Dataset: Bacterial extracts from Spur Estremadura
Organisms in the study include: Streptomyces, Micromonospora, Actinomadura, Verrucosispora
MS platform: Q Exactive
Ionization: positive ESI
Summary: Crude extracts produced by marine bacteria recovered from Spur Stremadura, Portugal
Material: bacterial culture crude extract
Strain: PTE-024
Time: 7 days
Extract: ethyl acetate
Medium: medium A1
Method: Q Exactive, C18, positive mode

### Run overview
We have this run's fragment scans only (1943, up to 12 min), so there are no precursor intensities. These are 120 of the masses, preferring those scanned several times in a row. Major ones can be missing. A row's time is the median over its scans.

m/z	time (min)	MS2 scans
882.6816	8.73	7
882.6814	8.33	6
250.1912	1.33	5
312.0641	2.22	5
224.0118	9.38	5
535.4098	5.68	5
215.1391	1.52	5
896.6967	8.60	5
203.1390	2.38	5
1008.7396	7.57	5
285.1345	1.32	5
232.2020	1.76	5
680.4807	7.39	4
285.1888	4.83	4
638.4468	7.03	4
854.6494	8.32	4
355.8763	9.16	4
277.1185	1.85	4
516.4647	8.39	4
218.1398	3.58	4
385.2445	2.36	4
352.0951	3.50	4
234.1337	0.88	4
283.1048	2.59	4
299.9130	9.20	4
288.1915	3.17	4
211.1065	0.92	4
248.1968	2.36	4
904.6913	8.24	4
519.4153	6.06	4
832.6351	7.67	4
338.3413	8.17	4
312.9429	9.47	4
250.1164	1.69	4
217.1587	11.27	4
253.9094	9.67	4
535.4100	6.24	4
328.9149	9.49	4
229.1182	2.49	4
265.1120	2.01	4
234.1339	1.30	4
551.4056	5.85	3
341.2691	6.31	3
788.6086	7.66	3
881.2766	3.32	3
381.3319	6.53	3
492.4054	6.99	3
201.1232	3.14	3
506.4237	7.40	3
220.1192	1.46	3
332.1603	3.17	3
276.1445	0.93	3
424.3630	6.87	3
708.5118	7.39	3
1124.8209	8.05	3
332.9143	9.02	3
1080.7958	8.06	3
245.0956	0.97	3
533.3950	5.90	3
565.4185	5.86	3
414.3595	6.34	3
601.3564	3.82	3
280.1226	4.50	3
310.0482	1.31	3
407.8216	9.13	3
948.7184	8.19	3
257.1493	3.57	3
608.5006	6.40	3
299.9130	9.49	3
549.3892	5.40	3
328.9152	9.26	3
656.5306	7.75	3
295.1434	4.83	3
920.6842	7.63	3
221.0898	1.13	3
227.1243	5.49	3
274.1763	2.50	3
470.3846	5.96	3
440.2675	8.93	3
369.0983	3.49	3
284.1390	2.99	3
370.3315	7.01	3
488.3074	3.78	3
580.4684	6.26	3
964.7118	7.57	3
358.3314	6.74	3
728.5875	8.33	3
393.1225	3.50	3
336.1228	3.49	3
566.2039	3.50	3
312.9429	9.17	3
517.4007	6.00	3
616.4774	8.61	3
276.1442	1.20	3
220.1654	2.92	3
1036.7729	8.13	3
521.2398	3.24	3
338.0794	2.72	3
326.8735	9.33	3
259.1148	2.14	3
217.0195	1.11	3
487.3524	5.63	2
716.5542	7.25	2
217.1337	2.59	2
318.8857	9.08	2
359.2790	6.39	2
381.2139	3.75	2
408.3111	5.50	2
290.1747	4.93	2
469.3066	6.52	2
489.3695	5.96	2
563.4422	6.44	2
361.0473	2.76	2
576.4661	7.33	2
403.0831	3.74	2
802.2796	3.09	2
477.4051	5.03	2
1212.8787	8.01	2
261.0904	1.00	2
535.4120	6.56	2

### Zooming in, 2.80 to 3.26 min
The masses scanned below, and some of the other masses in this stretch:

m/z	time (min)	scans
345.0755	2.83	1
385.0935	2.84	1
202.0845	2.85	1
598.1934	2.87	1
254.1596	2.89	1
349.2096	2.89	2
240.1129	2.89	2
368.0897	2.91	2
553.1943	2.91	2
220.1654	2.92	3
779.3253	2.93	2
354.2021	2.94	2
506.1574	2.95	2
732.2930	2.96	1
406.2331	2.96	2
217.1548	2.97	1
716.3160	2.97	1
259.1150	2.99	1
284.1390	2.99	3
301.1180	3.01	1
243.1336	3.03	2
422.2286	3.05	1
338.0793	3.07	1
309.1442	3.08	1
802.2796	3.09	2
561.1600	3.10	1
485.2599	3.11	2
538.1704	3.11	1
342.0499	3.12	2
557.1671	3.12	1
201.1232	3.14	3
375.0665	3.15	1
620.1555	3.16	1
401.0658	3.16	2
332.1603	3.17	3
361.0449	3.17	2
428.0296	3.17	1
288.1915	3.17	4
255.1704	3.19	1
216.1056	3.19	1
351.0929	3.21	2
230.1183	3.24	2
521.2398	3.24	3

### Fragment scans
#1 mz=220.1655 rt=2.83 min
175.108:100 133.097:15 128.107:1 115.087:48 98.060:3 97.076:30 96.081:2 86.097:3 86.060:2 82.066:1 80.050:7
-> Composition C9H22N3O3+; not identified further. (p = 1.00).
Fragment ions:
  80.050 = C5H6N+
  97.076 = C5H9N2+
  115.087 = C5H11N2O+
  133.097 = C5H13N2O2+ (C4H9NO lost)
  175.108 = C7H15N2O3+ (C2H7N lost)

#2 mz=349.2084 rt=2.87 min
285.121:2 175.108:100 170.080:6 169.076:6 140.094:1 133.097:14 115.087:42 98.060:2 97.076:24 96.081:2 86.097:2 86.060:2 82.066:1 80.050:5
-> The ion at 175.108 would be the monomer if this is a proton-bound dimer. Formula candidates: C14H29N4O6+, score 0.69. If right, neutral C14H28N4O6, [M+H]+. If C14H29N4O6+: assigned ions: 175.108 C7H15N2O3+, 169.076 C11H9N2+, 133.097 C5H13N2O2+, 115.087 C5H11N2O+, 97.076 C5H9N2+, 80.050 C5H6N+.

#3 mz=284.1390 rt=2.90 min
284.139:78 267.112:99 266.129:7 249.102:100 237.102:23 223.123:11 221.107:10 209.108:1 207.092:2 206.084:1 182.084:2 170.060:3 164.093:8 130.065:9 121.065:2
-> Likely formula C16H17N3O2 ([M+H]+, ion C16H18N3O2+). (p = 0.94).
Fragment ions:
  130.065 = C9H8N+
  221.107 = C15H13N2+ (CH5NO2 lost)
  223.123 = C15H15N2+ (CH3NO2 lost)
  237.102 = C15H13N2O+ (CH5NO lost)
  249.102 = C16H13N2O+ (H2O + NH3 lost)
  266.129 = C16H16N3O+ (H2O lost)
  267.112 = C16H15N2O2+ (NH3 lost)
  284.139 = C16H18N3O2+ precursor

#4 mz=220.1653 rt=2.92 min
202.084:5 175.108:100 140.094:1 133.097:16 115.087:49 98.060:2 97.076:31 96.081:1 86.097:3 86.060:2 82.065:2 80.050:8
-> Composition C9H22N3O3+; not identified further. (p = 1.00).
Fragment ions:
  80.050 = C5H6N+
  97.076 = C5H9N2+
  115.087 = C5H11N2O+
  133.097 = C5H13N2O2+ (C4H9NO lost)
  175.108 = C7H15N2O3+ (C2H7N lost)

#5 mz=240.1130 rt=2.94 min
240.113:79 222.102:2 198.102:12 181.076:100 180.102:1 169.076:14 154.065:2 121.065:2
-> Likely formula C14H13N3O ([M+H]+, ion C14H14N3O+). (p = 0.97).
Fragment ions:
  169.076 = C11H9N2+ (C3H5NO lost)
  181.076 = C12H9N2+ (C2H5NO lost)
  198.102 = C12H12N3+ (C2H2O lost)
  240.113 = C14H14N3O+ precursor
Ranked candidates for C14H13N3O [M+H]+:
  CC(=O)NCc1nccc2c1[nH]c1ccccc12 (in silico) (0.10)
  N-(4-quinoxalin-6-ylbut-3-ynyl)acetamide, CC(=O)NCCC#Cc1ccc2nccnc2c1 (0.05)
  N-(4-quinoxalin-2-ylbut-3-ynyl)acetamide, CC(=O)NCCC#Cc1cnc2ccccc2n1 (0.04)
  none of these (0.81)

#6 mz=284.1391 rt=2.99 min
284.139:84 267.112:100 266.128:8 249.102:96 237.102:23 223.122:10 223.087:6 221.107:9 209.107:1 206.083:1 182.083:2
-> Likely formula C16H17N3O2 ([M+H]+, ion C16H18N3O2+). (p = 0.94).
Fragment ions:
  221.107 = C15H13N2+ (CH5NO2 lost)
  223.087 = C14H11N2O+ (C2H7NO lost)
  223.122 = C15H15N2+ (CH3NO2 lost)
  237.102 = C15H13N2O+ (CH5NO lost)
  249.102 = C16H13N2O+ (H2O + NH3 lost)
  266.128 = C16H16N3O+ (H2O lost)
  267.112 = C16H15N2O2+ (NH3 lost)
  284.139 = C16H18N3O2+ precursor

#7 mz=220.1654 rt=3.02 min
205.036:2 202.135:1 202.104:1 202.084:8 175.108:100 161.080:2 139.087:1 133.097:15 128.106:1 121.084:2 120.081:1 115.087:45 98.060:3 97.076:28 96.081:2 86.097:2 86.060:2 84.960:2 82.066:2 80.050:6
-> Composition C9H22N3O3+; not identified further. (p = 1.00).
Fragment ions:
  80.050 = C5H6N+
  97.076 = C5H9N2+
  115.087 = C5H11N2O+
  133.097 = C5H13N2O2+ (C4H9NO lost)
  175.108 = C7H15N2O3+ (C2H7N lost)

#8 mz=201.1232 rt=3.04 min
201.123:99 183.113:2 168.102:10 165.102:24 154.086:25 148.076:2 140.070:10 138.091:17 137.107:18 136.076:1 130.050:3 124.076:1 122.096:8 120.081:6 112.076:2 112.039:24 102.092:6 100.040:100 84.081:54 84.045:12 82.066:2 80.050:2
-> Composition C9H17N2O3+; not identified further. (p = 0.99).
Fragment ions:
  84.045 = C4H6NO+
  84.081 = C5H10N+
  100.040 = C4H6NO2+
  102.092 = C5H12NO+ (C4H5NO2 lost)
  112.039 = C5H6NO2+ (C4H11NO lost)
  120.081 = C8H10N+
  122.096 = C8H12N+ (CH5NO3 lost)
  137.107 = C8H13N2+ (CH2O2 + H2O lost)
  138.091 = C8H12NO+ (CH5NO2 lost)
  140.070 = C7H10NO2+ (C2H7NO lost)
  154.086 = C8H12NO2+ (CH5NO lost)
  165.102 = C9H13N2O+ (2 H2O lost)
  201.123 = C9H17N2O3+ precursor

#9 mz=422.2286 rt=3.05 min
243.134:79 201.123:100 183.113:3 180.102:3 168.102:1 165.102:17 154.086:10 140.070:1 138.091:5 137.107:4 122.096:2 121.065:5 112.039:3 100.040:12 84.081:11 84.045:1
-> Ion formula probably C21H32N3O6+. (p = 0.62).
Fragment ions:
  84.081 = C5H10N+
  100.040 = C4H6NO2+
  121.065 = C8H9O+
  138.091 = C8H12NO+
  154.086 = C8H12NO2+
  165.102 = C9H13N2O+
  201.123 = C9H17N2O3+
  243.134 = C11H19N2O4+

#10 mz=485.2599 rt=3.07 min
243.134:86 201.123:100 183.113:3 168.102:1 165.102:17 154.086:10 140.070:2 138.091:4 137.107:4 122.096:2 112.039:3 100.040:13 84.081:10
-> Ion formula probably C22H37N4O8+. (p = 0.51).
Fragment ions:
  84.081 = C5H10N+
  100.040 = C4H6NO2+
  138.091 = C8H12NO+
  154.086 = C8H12NO2+
  165.102 = C9H13N2O+
  201.123 = C9H17N2O3+
  243.134 = C11H19N2O4+

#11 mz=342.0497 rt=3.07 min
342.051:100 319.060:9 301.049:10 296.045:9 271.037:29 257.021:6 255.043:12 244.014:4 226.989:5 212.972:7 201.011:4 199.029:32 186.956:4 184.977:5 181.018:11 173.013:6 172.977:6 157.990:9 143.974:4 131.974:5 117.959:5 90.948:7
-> Probably not a sample metabolite as such: iron adduct ion, FeC12H18N2O6+. (p = 0.86)

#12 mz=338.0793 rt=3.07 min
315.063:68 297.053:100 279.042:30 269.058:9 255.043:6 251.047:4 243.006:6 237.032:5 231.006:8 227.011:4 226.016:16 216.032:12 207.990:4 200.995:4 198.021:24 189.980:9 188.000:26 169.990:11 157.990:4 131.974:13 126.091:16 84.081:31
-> Ion formula probably C20H13NNaO3+. Another ion of the same compound would help confirm this.

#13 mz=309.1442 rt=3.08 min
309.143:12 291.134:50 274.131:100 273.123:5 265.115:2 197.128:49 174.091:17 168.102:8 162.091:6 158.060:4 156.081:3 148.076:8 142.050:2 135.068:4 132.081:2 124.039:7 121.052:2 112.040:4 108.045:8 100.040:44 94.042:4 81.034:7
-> Ion formula probably C15H21N2O5+. (p = 0.81).
Fragment ions:
  81.034 = C5H5O+
  100.040 = C4H6NO2+
  108.045 = C6H6NO+
  124.039 = C6H6NO2+
  148.076 = C9H10NO+
  162.091 = C10H12NO+
  168.102 = C9H14NO2+
  174.091 = C11H12NO+
  197.128 = C10H17N2O2+
  273.123 = C15H17N2O3+ (2 H2O lost)
  274.131 = C15H18N2O3+•
  291.134 = C15H19N2O4+ (H2O lost)
  309.143 = C15H21N2O5+ precursor

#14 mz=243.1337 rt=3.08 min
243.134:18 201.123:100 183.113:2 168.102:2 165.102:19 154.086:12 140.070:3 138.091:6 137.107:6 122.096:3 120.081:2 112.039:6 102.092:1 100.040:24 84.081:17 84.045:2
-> Level 2: UNII-73HDP58ZFK | C11H18N2O4 | [M+H]+ | CC(=O)N(O)CCCCCN1C(=O)CCC1=O The spectrum does not separate it from CC(=O)N(O)CCCCCn1c(O)ccc1O.
Fragment ions:
  84.081 = C5H10N+
  100.040 = C4H6NO2+
  112.039 = C5H6NO2+
  122.096 = C8H12N+
  137.107 = C8H13N2+
  138.091 = C8H12NO+
  140.070 = C7H10NO2+
  154.086 = C8H12NO2+ (C3H7NO2 lost)
  165.102 = C9H13N2O+ (C2H6O3 lost)
  168.102 = C9H14NO2+ (C2H5NO2 lost)
  183.113 = C9H15N2O2+ (C2H4O2 lost)
  201.123 = C9H17N2O3+ (C2H2O lost)
  243.134 = C11H19N2O4+ precursor

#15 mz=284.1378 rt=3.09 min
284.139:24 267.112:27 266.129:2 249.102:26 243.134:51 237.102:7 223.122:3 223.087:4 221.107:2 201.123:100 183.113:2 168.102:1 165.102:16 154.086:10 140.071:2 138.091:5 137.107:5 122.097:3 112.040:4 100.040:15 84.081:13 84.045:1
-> Ion formula probably C16H18N3O2+. This scan alone may not settle the call. Much of the strong signal is not assigned to this ion.

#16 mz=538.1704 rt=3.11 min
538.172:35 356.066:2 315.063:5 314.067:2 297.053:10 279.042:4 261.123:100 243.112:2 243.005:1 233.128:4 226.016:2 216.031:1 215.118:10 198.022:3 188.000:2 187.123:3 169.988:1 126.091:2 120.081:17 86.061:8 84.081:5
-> Low-mass fragments fit 120.081 C8H10N+, 86.061 C4H8NO+. Commonly read as 120.081 (phenylalanine immonium), though other structures fit.

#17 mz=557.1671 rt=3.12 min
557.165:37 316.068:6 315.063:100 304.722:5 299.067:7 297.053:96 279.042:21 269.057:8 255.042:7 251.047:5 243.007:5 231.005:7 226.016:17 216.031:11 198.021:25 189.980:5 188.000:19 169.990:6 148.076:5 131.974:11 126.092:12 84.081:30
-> Low-mass fragments fit 126.092 C7H12NO+, 84.081 C5H10N+. Commonly read as 84.081 (lysine or pipecolate immonium), though other structures fit.

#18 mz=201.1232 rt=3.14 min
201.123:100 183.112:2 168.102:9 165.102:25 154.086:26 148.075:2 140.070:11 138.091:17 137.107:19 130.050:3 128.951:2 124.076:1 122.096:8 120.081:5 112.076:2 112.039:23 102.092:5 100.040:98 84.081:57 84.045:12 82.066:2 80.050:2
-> Composition C9H17N2O3+; not identified further. (p = 0.99).
Fragment ions:
  84.045 = C4H6NO+
  84.081 = C5H10N+
  100.040 = C4H6NO2+
  102.092 = C5H12NO+ (C4H5NO2 lost)
  112.039 = C5H6NO2+ (C4H11NO lost)
  120.081 = C8H10N+
  122.096 = C8H12N+ (CH5NO3 lost)
  137.107 = C8H13N2+ (CH2O2 + H2O lost)
  138.091 = C8H12NO+ (CH5NO2 lost)
  140.070 = C7H10NO2+ (C2H7NO lost)
  154.086 = C8H12NO2+ (CH5NO lost)
  165.102 = C9H13N2O+ (2 H2O lost)
  201.123 = C9H17N2O3+ precursor

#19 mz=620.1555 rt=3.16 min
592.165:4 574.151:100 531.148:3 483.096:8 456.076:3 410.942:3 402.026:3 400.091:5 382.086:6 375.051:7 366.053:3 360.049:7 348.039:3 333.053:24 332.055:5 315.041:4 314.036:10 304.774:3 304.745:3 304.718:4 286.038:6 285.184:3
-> Formula candidates: C23H30N3O17+, score 0.21. Precursor loses CH2O2 to 574.151.

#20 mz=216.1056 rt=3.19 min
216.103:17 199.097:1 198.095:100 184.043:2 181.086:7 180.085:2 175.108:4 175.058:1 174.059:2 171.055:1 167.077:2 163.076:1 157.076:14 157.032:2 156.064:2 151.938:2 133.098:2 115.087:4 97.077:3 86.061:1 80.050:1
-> Ion formula probably C10H18NO2S+. (p = 0.58).
Fragment ions:
  198.095 = C10H16NOS+ (H2O lost)
  216.103 = C10H18NO2S+ precursor

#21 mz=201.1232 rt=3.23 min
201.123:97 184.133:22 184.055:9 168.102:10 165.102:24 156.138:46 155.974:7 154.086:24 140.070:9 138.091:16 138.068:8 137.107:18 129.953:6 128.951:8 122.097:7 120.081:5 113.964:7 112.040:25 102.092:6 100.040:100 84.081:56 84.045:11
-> Composition C9H17N2O3+; not identified further. (p = 0.99).
Fragment ions:
  84.045 = C4H6NO+
  84.081 = C5H10N+
  100.040 = C4H6NO2+
  102.092 = C5H12NO+ (C4H5NO2 lost)
  112.040 = C5H6NO2+ (C4H11NO lost)
  120.081 = C8H10N+
  122.097 = C8H12N+ (CH5NO3 lost)
  137.107 = C8H13N2+ (CH2O2 + H2O lost)
  138.091 = C8H12NO+ (CH5NO2 lost)
  140.070 = C7H10NO2+ (C2H7NO lost)
  154.086 = C8H12NO2+ (CH5NO lost)
  165.102 = C9H13N2O+ (2 H2O lost)
  201.123 = C9H17N2O3+ precursor
Ranked candidates for C9H16N2O3 [M+H]+:
  1-[5-(hydroxyamino)pentyl]pyrrolidine-2,5-dione, O=C1CCC(=O)N1CCCCCNO (0.62)
  none of these (0.38)

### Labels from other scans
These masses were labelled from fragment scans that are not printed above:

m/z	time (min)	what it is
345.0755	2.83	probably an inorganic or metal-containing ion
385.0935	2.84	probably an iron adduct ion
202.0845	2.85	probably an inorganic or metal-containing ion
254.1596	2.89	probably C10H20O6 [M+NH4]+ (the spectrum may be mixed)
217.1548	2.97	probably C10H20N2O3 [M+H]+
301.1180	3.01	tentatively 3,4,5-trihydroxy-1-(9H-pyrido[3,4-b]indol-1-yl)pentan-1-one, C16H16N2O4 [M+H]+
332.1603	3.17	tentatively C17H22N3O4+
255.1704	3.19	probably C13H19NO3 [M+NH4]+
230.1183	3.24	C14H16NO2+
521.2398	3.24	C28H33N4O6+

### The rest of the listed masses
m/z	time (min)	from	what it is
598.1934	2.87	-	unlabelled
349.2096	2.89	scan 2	unlabelled
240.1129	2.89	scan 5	probably C14H13N3O [M+H]+
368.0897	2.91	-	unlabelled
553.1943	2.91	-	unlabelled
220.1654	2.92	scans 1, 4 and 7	C9H22N3O3+
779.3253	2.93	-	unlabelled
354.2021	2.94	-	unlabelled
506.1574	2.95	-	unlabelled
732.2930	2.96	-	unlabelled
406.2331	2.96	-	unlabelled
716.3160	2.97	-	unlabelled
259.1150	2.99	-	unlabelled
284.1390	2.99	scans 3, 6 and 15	probably C16H17N3O2 [M+H]+
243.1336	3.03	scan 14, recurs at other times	putatively UNII-73HDP58ZFK or an isomer, C11H18N2O4 [M+H]+ (perhaps background, or a peak's tail)
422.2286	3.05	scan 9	tentatively C21H32N3O6+
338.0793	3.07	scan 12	tentatively C20H13NNaO3+
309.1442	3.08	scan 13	tentatively C15H21N2O5+
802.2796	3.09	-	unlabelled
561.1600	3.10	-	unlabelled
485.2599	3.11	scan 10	tentatively C22H37N4O8+
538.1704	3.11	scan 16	unlabelled
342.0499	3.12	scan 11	probably an iron adduct ion
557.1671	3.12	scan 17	unlabelled
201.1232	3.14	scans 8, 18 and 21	C9H17N2O3+
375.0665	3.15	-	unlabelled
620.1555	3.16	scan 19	unlabelled
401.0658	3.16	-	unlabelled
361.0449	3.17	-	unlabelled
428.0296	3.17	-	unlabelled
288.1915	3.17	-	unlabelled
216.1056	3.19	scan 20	tentatively C10H18NO2S+
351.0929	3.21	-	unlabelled